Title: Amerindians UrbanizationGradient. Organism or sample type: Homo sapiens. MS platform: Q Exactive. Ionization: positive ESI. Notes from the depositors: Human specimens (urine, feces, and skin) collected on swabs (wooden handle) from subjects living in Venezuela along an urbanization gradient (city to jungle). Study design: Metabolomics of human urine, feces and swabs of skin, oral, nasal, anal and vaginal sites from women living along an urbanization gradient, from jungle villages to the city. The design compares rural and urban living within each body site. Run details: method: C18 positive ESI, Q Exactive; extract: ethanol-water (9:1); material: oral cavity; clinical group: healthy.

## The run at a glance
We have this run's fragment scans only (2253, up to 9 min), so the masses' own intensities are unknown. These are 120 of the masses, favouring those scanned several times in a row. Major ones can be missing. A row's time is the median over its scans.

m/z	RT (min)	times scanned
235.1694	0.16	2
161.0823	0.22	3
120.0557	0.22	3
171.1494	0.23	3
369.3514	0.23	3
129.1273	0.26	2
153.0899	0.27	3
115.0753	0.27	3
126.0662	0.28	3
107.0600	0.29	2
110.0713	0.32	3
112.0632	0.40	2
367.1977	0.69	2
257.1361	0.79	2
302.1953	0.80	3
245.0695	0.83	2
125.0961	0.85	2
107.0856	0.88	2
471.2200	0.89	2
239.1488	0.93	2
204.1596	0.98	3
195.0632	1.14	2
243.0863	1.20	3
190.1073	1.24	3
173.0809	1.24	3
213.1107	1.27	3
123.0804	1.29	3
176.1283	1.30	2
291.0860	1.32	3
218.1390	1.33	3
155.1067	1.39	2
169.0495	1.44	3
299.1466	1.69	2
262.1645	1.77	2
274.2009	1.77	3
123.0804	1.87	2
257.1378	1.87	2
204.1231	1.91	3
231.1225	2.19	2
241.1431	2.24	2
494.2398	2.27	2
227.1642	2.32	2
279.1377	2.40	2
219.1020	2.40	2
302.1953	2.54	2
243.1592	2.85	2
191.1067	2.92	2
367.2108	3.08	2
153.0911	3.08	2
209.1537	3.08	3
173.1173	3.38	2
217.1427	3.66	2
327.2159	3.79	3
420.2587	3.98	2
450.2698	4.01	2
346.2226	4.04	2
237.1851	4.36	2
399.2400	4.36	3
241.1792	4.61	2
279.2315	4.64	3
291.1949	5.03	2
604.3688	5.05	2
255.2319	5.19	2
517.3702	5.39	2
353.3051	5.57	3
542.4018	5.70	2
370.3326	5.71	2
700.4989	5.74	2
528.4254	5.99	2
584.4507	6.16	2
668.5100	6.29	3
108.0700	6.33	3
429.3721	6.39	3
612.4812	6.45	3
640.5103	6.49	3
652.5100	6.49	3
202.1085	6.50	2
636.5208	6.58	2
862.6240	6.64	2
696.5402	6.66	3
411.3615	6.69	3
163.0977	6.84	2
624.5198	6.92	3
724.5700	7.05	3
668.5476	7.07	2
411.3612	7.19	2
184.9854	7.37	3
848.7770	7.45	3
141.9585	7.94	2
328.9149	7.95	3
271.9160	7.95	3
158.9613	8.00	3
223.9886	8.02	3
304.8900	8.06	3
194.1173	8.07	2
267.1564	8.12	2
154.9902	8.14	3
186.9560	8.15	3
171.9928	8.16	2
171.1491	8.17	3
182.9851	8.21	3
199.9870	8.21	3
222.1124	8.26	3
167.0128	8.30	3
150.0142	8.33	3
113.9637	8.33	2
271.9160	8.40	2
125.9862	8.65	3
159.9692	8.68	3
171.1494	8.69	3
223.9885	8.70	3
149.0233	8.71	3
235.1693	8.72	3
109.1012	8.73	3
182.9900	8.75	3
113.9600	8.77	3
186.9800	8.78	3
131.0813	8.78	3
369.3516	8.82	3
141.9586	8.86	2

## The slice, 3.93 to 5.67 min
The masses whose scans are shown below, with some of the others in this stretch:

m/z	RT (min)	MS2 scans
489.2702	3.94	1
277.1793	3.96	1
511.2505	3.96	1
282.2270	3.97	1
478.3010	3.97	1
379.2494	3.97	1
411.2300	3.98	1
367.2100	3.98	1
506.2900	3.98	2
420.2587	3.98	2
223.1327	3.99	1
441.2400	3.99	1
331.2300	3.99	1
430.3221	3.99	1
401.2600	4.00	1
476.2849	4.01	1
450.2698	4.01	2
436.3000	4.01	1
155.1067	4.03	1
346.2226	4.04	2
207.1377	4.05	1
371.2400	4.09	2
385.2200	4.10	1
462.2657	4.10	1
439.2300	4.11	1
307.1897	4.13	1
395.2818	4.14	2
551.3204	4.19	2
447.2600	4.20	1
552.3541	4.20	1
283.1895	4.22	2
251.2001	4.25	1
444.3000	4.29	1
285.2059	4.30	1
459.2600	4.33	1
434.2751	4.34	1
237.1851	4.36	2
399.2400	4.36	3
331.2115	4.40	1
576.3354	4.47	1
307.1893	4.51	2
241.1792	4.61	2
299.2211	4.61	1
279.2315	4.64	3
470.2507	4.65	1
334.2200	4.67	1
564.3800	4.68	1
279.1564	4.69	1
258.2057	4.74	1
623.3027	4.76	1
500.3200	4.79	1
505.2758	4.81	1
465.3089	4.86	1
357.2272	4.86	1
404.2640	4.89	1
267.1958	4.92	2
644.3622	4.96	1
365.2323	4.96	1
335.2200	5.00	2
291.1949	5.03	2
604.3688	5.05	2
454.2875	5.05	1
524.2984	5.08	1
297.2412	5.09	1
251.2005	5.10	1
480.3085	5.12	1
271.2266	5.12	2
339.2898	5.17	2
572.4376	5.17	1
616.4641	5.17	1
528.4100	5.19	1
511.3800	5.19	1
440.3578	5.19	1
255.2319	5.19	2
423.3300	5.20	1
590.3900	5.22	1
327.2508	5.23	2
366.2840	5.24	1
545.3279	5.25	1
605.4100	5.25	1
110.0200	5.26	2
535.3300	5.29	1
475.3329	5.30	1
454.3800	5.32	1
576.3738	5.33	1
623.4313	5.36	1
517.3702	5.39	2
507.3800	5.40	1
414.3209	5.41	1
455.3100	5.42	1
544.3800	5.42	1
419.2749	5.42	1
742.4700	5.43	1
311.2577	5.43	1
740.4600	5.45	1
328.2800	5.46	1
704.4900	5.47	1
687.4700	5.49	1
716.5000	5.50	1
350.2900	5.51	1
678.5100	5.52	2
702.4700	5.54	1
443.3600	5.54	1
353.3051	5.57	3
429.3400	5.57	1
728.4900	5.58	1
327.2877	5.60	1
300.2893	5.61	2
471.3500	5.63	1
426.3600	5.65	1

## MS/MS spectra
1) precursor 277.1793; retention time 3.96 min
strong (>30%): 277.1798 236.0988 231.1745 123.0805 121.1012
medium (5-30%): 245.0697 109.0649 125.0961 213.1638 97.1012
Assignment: The ion is C17H25O3+. (p = 1.00).
Chance of each structure for C17H24O3 [M+H]+:
13-Keto-8(14)-Podocarpen-18-oic acid, CC1(C(=O)O)CCCC2(C)C3CCC(=O)C=C3CCC12, p=0.44
something else, p=0.56
Fragment ions:
97.1012 C7H13+
109.0649 C7H9O+
213.1638 C16H21+
231.1745 C16H23O+
277.1798 precursor

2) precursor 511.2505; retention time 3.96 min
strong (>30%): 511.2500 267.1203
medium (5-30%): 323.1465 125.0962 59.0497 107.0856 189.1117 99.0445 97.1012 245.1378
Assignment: Best ion formula, uncertain: C24H40NaO10+. (p = 0.88).
Fragment ions:
59.0497 C3H7O+
97.1012 C7H13+
99.0445 C5H7O2+
107.0856 C8H11+
189.1117 C9H17O4+
245.1378 C12H21O5+
267.1203 C12H20NaO5+
323.1465 C15H24NaO6+
511.2500 precursor

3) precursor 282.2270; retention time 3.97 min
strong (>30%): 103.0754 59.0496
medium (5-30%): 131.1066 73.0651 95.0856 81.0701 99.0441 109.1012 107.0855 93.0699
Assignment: Low-mass fragments fit 109.1012 C8H13+, 95.0856 C7H11+, 81.0701 C6H9+, 73.0651 C4H9O+, 59.0496 C3H7O+.

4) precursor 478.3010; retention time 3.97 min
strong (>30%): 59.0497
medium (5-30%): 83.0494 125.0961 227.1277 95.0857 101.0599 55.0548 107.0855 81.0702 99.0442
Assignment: Ion C23H44NO9+, likely [M+NH4]+ of C23H40O9; structure open. (p = 0.87).
Fragment ions:
55.0548 C4H7+
59.0497 C3H7O+
81.0702 C6H9+
83.0494 C5H7O+
95.0857 C7H11+
99.0442 C5H7O2+
101.0599 C5H9O2+
107.0855 C8H11+
227.1277 C12H19O4+

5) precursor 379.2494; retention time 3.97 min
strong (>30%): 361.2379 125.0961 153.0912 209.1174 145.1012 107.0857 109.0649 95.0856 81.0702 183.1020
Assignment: Ion C22H35O5+, likely [M+H]+ of C22H34O5; structure open. (p = 0.77).
Fragment ions:
81.0702 C6H9+
95.0856 C7H11+
107.0857 C8H11+
109.0649 C7H9O+
145.1012 C11H13+
153.0912 C9H13O2+
183.1020 C10H15O3+
209.1174 C12H17O3+
361.2379 C22H33O4+

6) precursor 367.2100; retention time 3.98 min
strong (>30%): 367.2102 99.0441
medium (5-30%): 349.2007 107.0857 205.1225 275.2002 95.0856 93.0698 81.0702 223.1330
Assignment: Best ion formula, uncertain: C20H31O6+. This scan alone may not settle the call. (p = 0.88).
Fragment ions:
81.0702 C6H9+
93.0698 C7H9+
95.0856 C7H11+
99.0441 C5H7O2+
107.0857 C8H11+
205.1225 C13H17O2+
223.1330 C13H19O3+
275.2002 C18H27O2+
349.2007 C20H29O5+
367.2102 precursor

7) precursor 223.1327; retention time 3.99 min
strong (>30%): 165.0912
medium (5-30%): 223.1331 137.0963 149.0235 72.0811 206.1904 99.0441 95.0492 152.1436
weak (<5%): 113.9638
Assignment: Ion C13H19O3+, likely [M+H]+ of C13H18O3; structure open. (p = 0.88).
Chance of each structure for C13H18O3 [M+H]+:
2,5,7,8-tetramethyl-3,4-dihydrochromene-2,6-diol, Cc1c(C)c2c(c(C)c1O)CCC(C)(O)O2, p=0.10
something else, p=0.90
Fragment ions:
95.0492 C6H7O+
99.0441 C5H7O2+
137.0963 C9H13O+
165.0912 C10H13O2+
223.1331 precursor

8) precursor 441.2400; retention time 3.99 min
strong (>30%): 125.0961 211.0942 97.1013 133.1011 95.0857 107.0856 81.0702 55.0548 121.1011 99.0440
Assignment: Low-mass fragments fit 107.0856 C8H11+, 97.1013 C7H13+, 95.0857 C7H11+, 81.0702 C6H9+, 55.0548 C4H7+.

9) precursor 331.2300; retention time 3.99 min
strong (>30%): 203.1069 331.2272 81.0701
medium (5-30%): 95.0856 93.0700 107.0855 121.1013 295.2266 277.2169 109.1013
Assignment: Low-mass fragments fit 109.1013 C8H13+, 107.0855 C8H11+, 95.0856 C7H11+, 93.0700 C7H9+, 81.0701 C6H9+.

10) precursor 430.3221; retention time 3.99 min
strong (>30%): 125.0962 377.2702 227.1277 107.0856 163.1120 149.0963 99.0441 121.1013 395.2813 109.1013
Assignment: Low-mass fragments fit 163.1120 C11H15O+, 149.0963 C10H13O+, 109.1013 C8H13+, 107.0856 C8H11+, 99.0441 C5H7O2+.

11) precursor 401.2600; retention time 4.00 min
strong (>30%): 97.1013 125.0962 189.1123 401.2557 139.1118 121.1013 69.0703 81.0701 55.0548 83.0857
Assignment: Low-mass fragments fit 97.1013 C7H13+, 83.0857 C6H11+, 81.0701 C6H9+, 69.0703 C5H9+, 55.0548 C4H7+.

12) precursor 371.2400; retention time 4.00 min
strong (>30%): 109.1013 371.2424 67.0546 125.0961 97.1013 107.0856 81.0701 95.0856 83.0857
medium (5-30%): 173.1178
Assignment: Low-mass fragments fit 173.1178 C9H17O3+, 109.1013 C8H13+, 107.0856 C8H11+, 97.1013 C7H13+, 95.0856 C7H11+, 83.0857 C6H11+, 81.0701 C6H9+, 67.0546 C5H7+.

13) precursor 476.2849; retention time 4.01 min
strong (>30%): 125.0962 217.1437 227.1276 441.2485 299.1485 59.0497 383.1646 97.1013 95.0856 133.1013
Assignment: Ion C23H42NO9+, likely [M+NH4]+ of C23H38O9; structure open. This scan alone may not settle the call. (p = 0.71).
Fragment ions:
59.0497 C3H7O+
95.0856 C7H11+
97.1013 C7H13+
217.1437 C11H21O4+
227.1276 C12H19O4+
299.1485 C15H23O6+
441.2485 C23H37O8+

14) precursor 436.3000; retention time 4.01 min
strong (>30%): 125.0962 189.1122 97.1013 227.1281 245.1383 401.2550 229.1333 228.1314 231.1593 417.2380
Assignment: Low-mass fragments fit 97.1013 C7H13+.

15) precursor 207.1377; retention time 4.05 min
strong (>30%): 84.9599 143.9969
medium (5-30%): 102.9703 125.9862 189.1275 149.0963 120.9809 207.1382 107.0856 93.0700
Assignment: Ion C13H19O2+, likely [M+H]+ of C13H18O2; structure open. Some main peaks are unassigned, so the spectrum may be mixed.

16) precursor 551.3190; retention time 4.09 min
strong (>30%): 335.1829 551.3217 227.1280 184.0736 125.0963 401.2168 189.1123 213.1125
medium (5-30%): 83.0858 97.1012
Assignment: Low-mass fragments fit 97.1012 C7H13+, 83.0858 C6H11+.

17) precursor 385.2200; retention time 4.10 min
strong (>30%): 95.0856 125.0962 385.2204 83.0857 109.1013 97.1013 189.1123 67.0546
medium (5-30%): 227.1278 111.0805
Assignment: Best ion formula, uncertain: C20H33O7+. This ion alone may not settle the call. (p = 0.80).
Fragment ions:
67.0546 C5H7+
83.0857 C6H11+
95.0856 C7H11+
97.1013 C7H13+
109.1013 C8H13+
111.0805 C7H11O+
189.1123 C9H17O4+
227.1278 C12H19O4+
385.2204 precursor

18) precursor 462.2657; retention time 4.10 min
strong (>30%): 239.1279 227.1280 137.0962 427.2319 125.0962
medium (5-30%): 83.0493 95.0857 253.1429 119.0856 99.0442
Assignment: Candidate ion formulas, none certain: C26H40NO4S+, score 0.16. Low-mass fragments fit 137.0962 C9H13O+, 119.0856 C9H11+, 99.0442 C5H7O2+, 95.0857 C7H11+, 83.0493 C5H7O+.

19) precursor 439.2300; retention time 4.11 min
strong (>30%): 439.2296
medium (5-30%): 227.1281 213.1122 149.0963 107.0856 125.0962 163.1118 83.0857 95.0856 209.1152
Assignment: Best ion formula, uncertain: C21H36NaO8+. This scan alone may not settle the call. (p = 0.66).
Fragment ions:
83.0857 C6H11+
95.0856 C7H11+
107.0856 C8H11+
149.0963 C10H13O+
163.1118 C11H15O+
209.1152 C10H18NaO3+
213.1122 C11H17O4+
227.1281 C12H19O4+
439.2296 precursor

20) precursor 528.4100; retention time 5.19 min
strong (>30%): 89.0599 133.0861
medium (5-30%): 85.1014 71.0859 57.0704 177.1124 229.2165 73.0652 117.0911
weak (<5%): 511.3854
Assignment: [M+NH4]+ of C26H54O9; probably CCCCCCCCCCOCCOCCOCCOCCOCCOCCOCCOCCO or a near isomer. (p = 0.71). Class: Organooxygen compounds.
Fragment ions:
57.0704 C4H9+
71.0859 C5H11+
73.0652 C4H9O+
85.1014 C6H13+
89.0599 C4H9O2+
117.0911 C6H13O2+
177.1124 C8H17O4+
229.2165 C14H29O2+
511.3854 C26H55O9+

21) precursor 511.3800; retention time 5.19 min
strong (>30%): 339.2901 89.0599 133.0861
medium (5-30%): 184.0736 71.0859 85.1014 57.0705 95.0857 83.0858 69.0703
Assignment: Low-mass fragments fit 95.0857 C7H11+, 89.0599 C4H9O2+, 85.1014 C6H13+, 83.0858 C6H11+, 71.0859 C5H11+, 69.0703 C5H9+, 57.0705 C4H9+. Often a marker: 89.0599 (polyethylene glycol unit); isomers are possible.

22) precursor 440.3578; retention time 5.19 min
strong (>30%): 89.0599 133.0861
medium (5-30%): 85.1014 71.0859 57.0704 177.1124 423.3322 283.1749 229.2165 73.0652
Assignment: [M+NH4]+ of C22H46O7; a weak lead is CCCCCCCCCCOCCOCCOCCOCCOCCOCCO or something close to it. (p = 0.64). Class: Organooxygen compounds.
Fragment ions:
57.0704 C4H9+
71.0859 C5H11+
73.0652 C4H9O+
85.1014 C6H13+
89.0599 C4H9O2+
177.1124 C8H17O4+
229.2165 C14H29O2+
283.1749 C12H27O7+
423.3322 C22H47O7+

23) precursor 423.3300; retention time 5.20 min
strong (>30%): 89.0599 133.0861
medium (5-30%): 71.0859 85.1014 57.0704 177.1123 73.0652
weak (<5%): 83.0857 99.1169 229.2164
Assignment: Elutes with scan 22, and the two masses fit one molecule, C22H46O7, as [M+NH4]+ there and [M+H]+ here. [M+H]+ of C22H46O7; a weak lead is CCCCCCCCCCOCCOCCOCCOCCOCCOCCO or something close to it. (p = 0.60). Class: Organooxygen compounds.
Fragment ions:
57.0704 C4H9+
71.0859 C5H11+
73.0652 C4H9O+
85.1014 C6H13+
89.0599 C4H9O2+
177.1123 C8H17O4+

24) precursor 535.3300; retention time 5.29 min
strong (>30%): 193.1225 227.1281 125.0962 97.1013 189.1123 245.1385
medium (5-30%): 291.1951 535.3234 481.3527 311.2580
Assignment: Candidate ion formulas, none certain: C27H51O8S+, score 0.10. Low-mass fragments fit 97.1013 C7H13+.

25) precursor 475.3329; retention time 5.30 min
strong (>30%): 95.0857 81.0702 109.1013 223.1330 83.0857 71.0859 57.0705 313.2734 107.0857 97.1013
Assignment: Candidate ion formulas, none certain: C29H48O3P+, score 0.16. Low-mass fragments fit 109.1013 C8H13+, 107.0857 C8H11+, 97.1013 C7H13+, 95.0857 C7H11+, 83.0857 C6H11+, 81.0702 C6H9+, 71.0859 C5H11+, 57.0705 C4H9+.

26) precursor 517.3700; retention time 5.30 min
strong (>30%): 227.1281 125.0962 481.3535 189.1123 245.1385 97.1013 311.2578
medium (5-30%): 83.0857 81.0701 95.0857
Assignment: Best ion formula, uncertain: C26H54NaO8+. This ion alone may not settle the call. (p = 0.74).
Fragment ions:
81.0701 C6H9+
83.0857 C6H11+
95.0857 C7H11+
97.1013 C7H13+
189.1123 C9H17O4+
227.1281 C12H19O4+
245.1385 C12H21O5+

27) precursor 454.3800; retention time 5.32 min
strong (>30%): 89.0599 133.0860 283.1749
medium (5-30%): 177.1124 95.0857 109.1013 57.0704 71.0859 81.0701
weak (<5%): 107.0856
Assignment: Low-mass fragments fit 109.1013 C8H13+, 95.0857 C7H11+, 89.0599 C4H9O2+, 81.0701 C6H9+, 71.0859 C5H11+, 57.0704 C4H9+. Often a marker: 89.0599 (polyethylene glycol unit); isomers are possible.

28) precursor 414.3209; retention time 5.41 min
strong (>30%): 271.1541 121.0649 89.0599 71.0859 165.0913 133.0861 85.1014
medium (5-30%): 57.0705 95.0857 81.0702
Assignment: [M+NH4]+ of C23H40O5; a weak lead is nonoxynol 4, CCCCCCCCCc1ccc(OCCOCCOCCOCCO)cc1 or something close to it. (p = 0.50).
Fragment ions:
57.0705 C4H9+
71.0859 C5H11+
81.0702 C6H9+
85.1014 C6H13+
95.0857 C7H11+
121.0649 C8H9O+
165.0913 C10H13O2+
271.1541 C14H23O5+

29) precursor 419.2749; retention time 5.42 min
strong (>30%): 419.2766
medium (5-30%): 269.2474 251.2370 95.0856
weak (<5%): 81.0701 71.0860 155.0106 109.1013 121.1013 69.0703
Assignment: Elutes with scan 28, and together they fit one molecule, C23H40O5, as [M+NH4]+ there and [M+Na]+ here. The ion is then C23H40NaO5+.
Fragment ions:
69.0703 C5H9+
71.0860 C5H11+
81.0701 C6H9+
95.0856 C7H11+
109.1013 C8H13+
251.2370 C17H31O+
269.2474 C17H33O2+
419.2766 precursor

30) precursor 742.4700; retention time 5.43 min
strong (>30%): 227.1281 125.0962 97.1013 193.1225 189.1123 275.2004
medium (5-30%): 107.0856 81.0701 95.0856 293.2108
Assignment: Candidate ion formulas, none certain: C39H68NO12+, score 0.12. Low-mass fragments fit 107.0856 C8H11+, 97.1013 C7H13+, 95.0856 C7H11+, 81.0701 C6H9+.

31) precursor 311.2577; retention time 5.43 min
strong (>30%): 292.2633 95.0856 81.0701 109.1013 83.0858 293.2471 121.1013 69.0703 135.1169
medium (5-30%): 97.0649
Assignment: The ion is C19H35O3+. (p = 1.00).
Fragment ions:
69.0703 C5H9+
81.0701 C6H9+
83.0858 C6H11+
95.0856 C7H11+
97.0649 C6H9O+
109.1013 C8H13+
135.1169 C10H15+
293.2471 C19H33O2+

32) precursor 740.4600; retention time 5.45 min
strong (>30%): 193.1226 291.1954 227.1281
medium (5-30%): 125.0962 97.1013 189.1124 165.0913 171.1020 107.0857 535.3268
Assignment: Candidate ion formulas, none certain: C39H66NO12+, score 0.18. Low-mass fragments fit 171.1020 C9H15O3+, 107.0857 C8H11+, 97.1013 C7H13+.

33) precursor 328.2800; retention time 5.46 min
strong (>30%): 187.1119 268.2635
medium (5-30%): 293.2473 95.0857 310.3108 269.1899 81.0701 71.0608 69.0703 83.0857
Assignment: Low-mass fragments fit 95.0857 C7H11+, 83.0857 C6H11+, 81.0701 C6H9+, 71.0608 C3H7N2+, 69.0703 C5H9+.

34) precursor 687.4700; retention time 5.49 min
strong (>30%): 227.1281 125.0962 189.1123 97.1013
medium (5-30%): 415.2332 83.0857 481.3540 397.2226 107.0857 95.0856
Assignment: Best ion formula, uncertain: C37H67O11+.
Fragment ions:
83.0857 C6H11+
95.0856 C7H11+
97.1013 C7H13+
107.0857 C8H11+
189.1123 C9H17O4+
227.1281 C12H19O4+
397.2226 C21H33O7+
415.2332 C21H35O8+
481.3540 C28H49O6+

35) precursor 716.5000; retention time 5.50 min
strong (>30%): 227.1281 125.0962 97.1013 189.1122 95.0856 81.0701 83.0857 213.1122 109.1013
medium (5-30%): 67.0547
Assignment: Candidate ion formulas, none certain: C42H71NO6P+, score 0.39. Low-mass fragments fit 109.1013 C8H13+, 97.1013 C7H13+, 95.0856 C7H11+, 83.0857 C6H11+, 81.0701 C6H9+, 67.0547 C5H7+.

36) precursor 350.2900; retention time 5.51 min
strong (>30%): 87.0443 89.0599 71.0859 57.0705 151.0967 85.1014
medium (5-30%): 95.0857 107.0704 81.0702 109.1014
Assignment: Ion C18H40NO5+, likely [M+NH4]+ of C18H36O5; structure open. (p = 0.81).
Chance of each structure for C18H36O5 [M+NH4]+:
4-[2-(2-decoxyethoxy)ethoxy]butanoic acid, CCCCCCCCCCOCCOCCOCCCC(=O)O, p=0.20
something else, p=0.80
Fragment ions:
57.0705 C4H9+
71.0859 C5H11+
81.0702 C6H9+
85.1014 C6H13+
87.0443 C4H7O2+
95.0857 C7H11+
107.0704 C4H11O3+
109.1014 C8H13+
151.0967 C6H15O4+

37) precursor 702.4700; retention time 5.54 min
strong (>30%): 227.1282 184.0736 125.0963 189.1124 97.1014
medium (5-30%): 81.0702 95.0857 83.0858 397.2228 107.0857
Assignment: Candidate ion formulas, none certain: C37H69NO9P+, score 0.57. If C37H69NO9P+: peaks explained: 227.1282 C12H19O4+, 189.1124 C9H17O4+, 184.0736 C5H15NO4P+, 107.0857 C8H11+, 97.1014 C7H13+, 95.0857 C7H11+, 83.0858 C6H11+, 81.0702 C6H9+.

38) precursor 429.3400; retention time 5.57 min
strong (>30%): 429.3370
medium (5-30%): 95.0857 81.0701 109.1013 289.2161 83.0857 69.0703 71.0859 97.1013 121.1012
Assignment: Candidate ion formulas, none certain: C25H49O3S+, score 0.52. If C25H49O3S+: peaks explained: 109.1013 C8H13+, 97.1013 C7H13+, 95.0857 C7H11+, 83.0857 C6H11+, 81.0701 C6H9+, 71.0859 C5H11+, 69.0703 C5H9+.

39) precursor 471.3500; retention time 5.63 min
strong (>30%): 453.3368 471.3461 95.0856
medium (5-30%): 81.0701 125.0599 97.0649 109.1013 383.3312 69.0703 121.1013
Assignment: Low-mass fragments fit 125.0599 C7H9O2+, 109.1013 C8H13+, 97.0649 C6H9O+, 95.0856 C7H11+, 81.0701 C6H9+, 69.0703 C5H9+.

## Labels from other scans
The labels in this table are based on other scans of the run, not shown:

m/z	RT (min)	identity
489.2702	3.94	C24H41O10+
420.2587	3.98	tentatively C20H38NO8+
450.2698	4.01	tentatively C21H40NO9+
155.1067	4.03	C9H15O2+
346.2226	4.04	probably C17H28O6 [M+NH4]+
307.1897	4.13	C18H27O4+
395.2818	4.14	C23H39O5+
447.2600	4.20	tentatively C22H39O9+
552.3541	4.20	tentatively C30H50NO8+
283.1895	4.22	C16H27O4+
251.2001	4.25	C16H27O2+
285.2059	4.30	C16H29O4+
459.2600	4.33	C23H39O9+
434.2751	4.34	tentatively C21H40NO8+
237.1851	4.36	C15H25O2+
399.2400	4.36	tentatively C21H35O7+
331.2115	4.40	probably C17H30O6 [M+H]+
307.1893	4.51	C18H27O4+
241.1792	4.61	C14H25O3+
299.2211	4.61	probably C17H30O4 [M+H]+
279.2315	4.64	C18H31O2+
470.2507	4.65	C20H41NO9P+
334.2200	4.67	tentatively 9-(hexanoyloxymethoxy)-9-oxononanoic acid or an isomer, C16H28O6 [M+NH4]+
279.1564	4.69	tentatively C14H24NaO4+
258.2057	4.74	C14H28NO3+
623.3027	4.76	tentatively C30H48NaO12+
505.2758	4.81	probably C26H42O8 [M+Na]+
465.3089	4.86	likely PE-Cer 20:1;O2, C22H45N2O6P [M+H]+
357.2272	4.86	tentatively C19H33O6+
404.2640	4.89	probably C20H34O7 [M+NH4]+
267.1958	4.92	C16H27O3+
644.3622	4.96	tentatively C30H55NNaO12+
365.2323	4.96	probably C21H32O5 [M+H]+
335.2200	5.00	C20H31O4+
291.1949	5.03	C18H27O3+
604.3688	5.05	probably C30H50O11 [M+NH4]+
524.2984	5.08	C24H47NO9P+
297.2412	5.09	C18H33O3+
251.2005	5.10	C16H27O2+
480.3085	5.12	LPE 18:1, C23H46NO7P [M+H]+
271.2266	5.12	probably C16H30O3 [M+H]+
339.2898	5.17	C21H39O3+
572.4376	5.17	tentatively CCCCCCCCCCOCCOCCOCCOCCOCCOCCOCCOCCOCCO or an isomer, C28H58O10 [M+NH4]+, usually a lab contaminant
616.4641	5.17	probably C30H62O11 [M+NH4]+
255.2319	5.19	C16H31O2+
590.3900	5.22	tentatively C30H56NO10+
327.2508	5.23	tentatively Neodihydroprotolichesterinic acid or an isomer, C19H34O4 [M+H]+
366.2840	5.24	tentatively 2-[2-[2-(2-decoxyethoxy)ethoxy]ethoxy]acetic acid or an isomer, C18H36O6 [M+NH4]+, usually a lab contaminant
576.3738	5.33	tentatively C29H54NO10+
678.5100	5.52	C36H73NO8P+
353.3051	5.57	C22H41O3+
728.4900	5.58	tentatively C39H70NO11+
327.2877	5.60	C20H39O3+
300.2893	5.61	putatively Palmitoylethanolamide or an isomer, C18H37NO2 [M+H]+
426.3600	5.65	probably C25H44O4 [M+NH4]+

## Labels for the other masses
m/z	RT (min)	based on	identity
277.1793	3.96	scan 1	C17H25O3+
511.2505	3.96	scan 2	tentatively C24H40NaO10+
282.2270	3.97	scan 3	unassigned
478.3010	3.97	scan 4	probably C23H40O9 [M+NH4]+
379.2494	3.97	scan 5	probably C22H34O5 [M+H]+
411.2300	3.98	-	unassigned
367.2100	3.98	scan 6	tentatively C20H31O6+
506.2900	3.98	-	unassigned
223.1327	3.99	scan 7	probably C13H18O3 [M+H]+
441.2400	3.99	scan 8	unassigned
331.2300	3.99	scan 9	unassigned
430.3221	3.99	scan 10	unassigned
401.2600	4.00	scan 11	unassigned
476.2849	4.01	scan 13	probably C23H38O9 [M+NH4]+
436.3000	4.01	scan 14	unassigned
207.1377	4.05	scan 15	probably C13H18O2 [M+H]+ (the spectrum may be mixed)
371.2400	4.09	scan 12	unassigned
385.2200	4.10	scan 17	tentatively C20H33O7+
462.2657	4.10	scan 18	unassigned
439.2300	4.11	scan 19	tentatively C21H36NaO8+
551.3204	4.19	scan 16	unassigned
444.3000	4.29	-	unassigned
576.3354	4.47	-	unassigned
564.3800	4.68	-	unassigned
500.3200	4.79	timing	probably [M+NH4]+ of the molecule that gives 505.2758 (C26H42O8)
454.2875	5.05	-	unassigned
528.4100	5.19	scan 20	likely CCCCCCCCCCOCCOCCOCCOCCOCCOCCOCCOCCO or an isomer, C26H54O9 [M+NH4]+, usually a lab contaminant
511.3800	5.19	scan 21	unassigned
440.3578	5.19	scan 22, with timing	probably [M+NH4]+ of the molecule that gives 423.3300 (tentatively CCCCCCCCCCOCCOCCOCCOCCOCCOCCO or an isomer), usually a lab contaminant
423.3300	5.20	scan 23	tentatively CCCCCCCCCCOCCOCCOCCOCCOCCOCCO or an isomer, C22H46O7 [M+H]+, usually a lab contaminant
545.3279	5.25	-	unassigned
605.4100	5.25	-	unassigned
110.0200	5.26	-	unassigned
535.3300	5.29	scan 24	unassigned
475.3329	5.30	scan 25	unassigned
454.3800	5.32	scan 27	unassigned
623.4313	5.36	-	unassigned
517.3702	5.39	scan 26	tentatively C26H54NaO8+
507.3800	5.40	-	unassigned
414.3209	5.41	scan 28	tentatively nonoxynol 4 or an isomer, C23H40O5 [M+NH4]+, usually a lab contaminant
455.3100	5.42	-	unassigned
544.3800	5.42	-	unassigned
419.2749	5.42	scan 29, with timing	probably [M+Na]+ of the molecule that gives 414.3209 (tentatively nonoxynol 4 or an isomer), usually a lab contaminant
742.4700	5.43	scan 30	unassigned
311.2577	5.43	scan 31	C19H35O3+
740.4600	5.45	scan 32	unassigned
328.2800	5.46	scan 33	unassigned
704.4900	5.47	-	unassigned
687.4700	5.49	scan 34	tentatively C37H67O11+
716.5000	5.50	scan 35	unassigned
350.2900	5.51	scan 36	probably C18H36O5 [M+NH4]+
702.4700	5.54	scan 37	unassigned
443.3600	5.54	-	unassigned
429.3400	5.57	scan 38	unassigned
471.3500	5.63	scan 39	unassigned

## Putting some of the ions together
- At 4.81 min, 2 masses probably come from one molecule, C26H42O8: 505.2758 [M+Na]+ and 500.3200 [M+NH4]+.
- At 5.20 min, 2 masses probably come from one molecule, tentatively CCCCCCCCCCOCCOCCOCCOCCOCCOCCO or an isomer (C22H46O7), usually a lab contaminant: 423.3300 [M+H]+ and 440.3578 [M+NH4]+.
- At 5.41 min, 2 masses probably come from one molecule, tentatively nonoxynol 4 or an isomer (C23H40O5), usually a lab contaminant: 414.3209 [M+NH4]+ and 419.2749 [M+Na]+.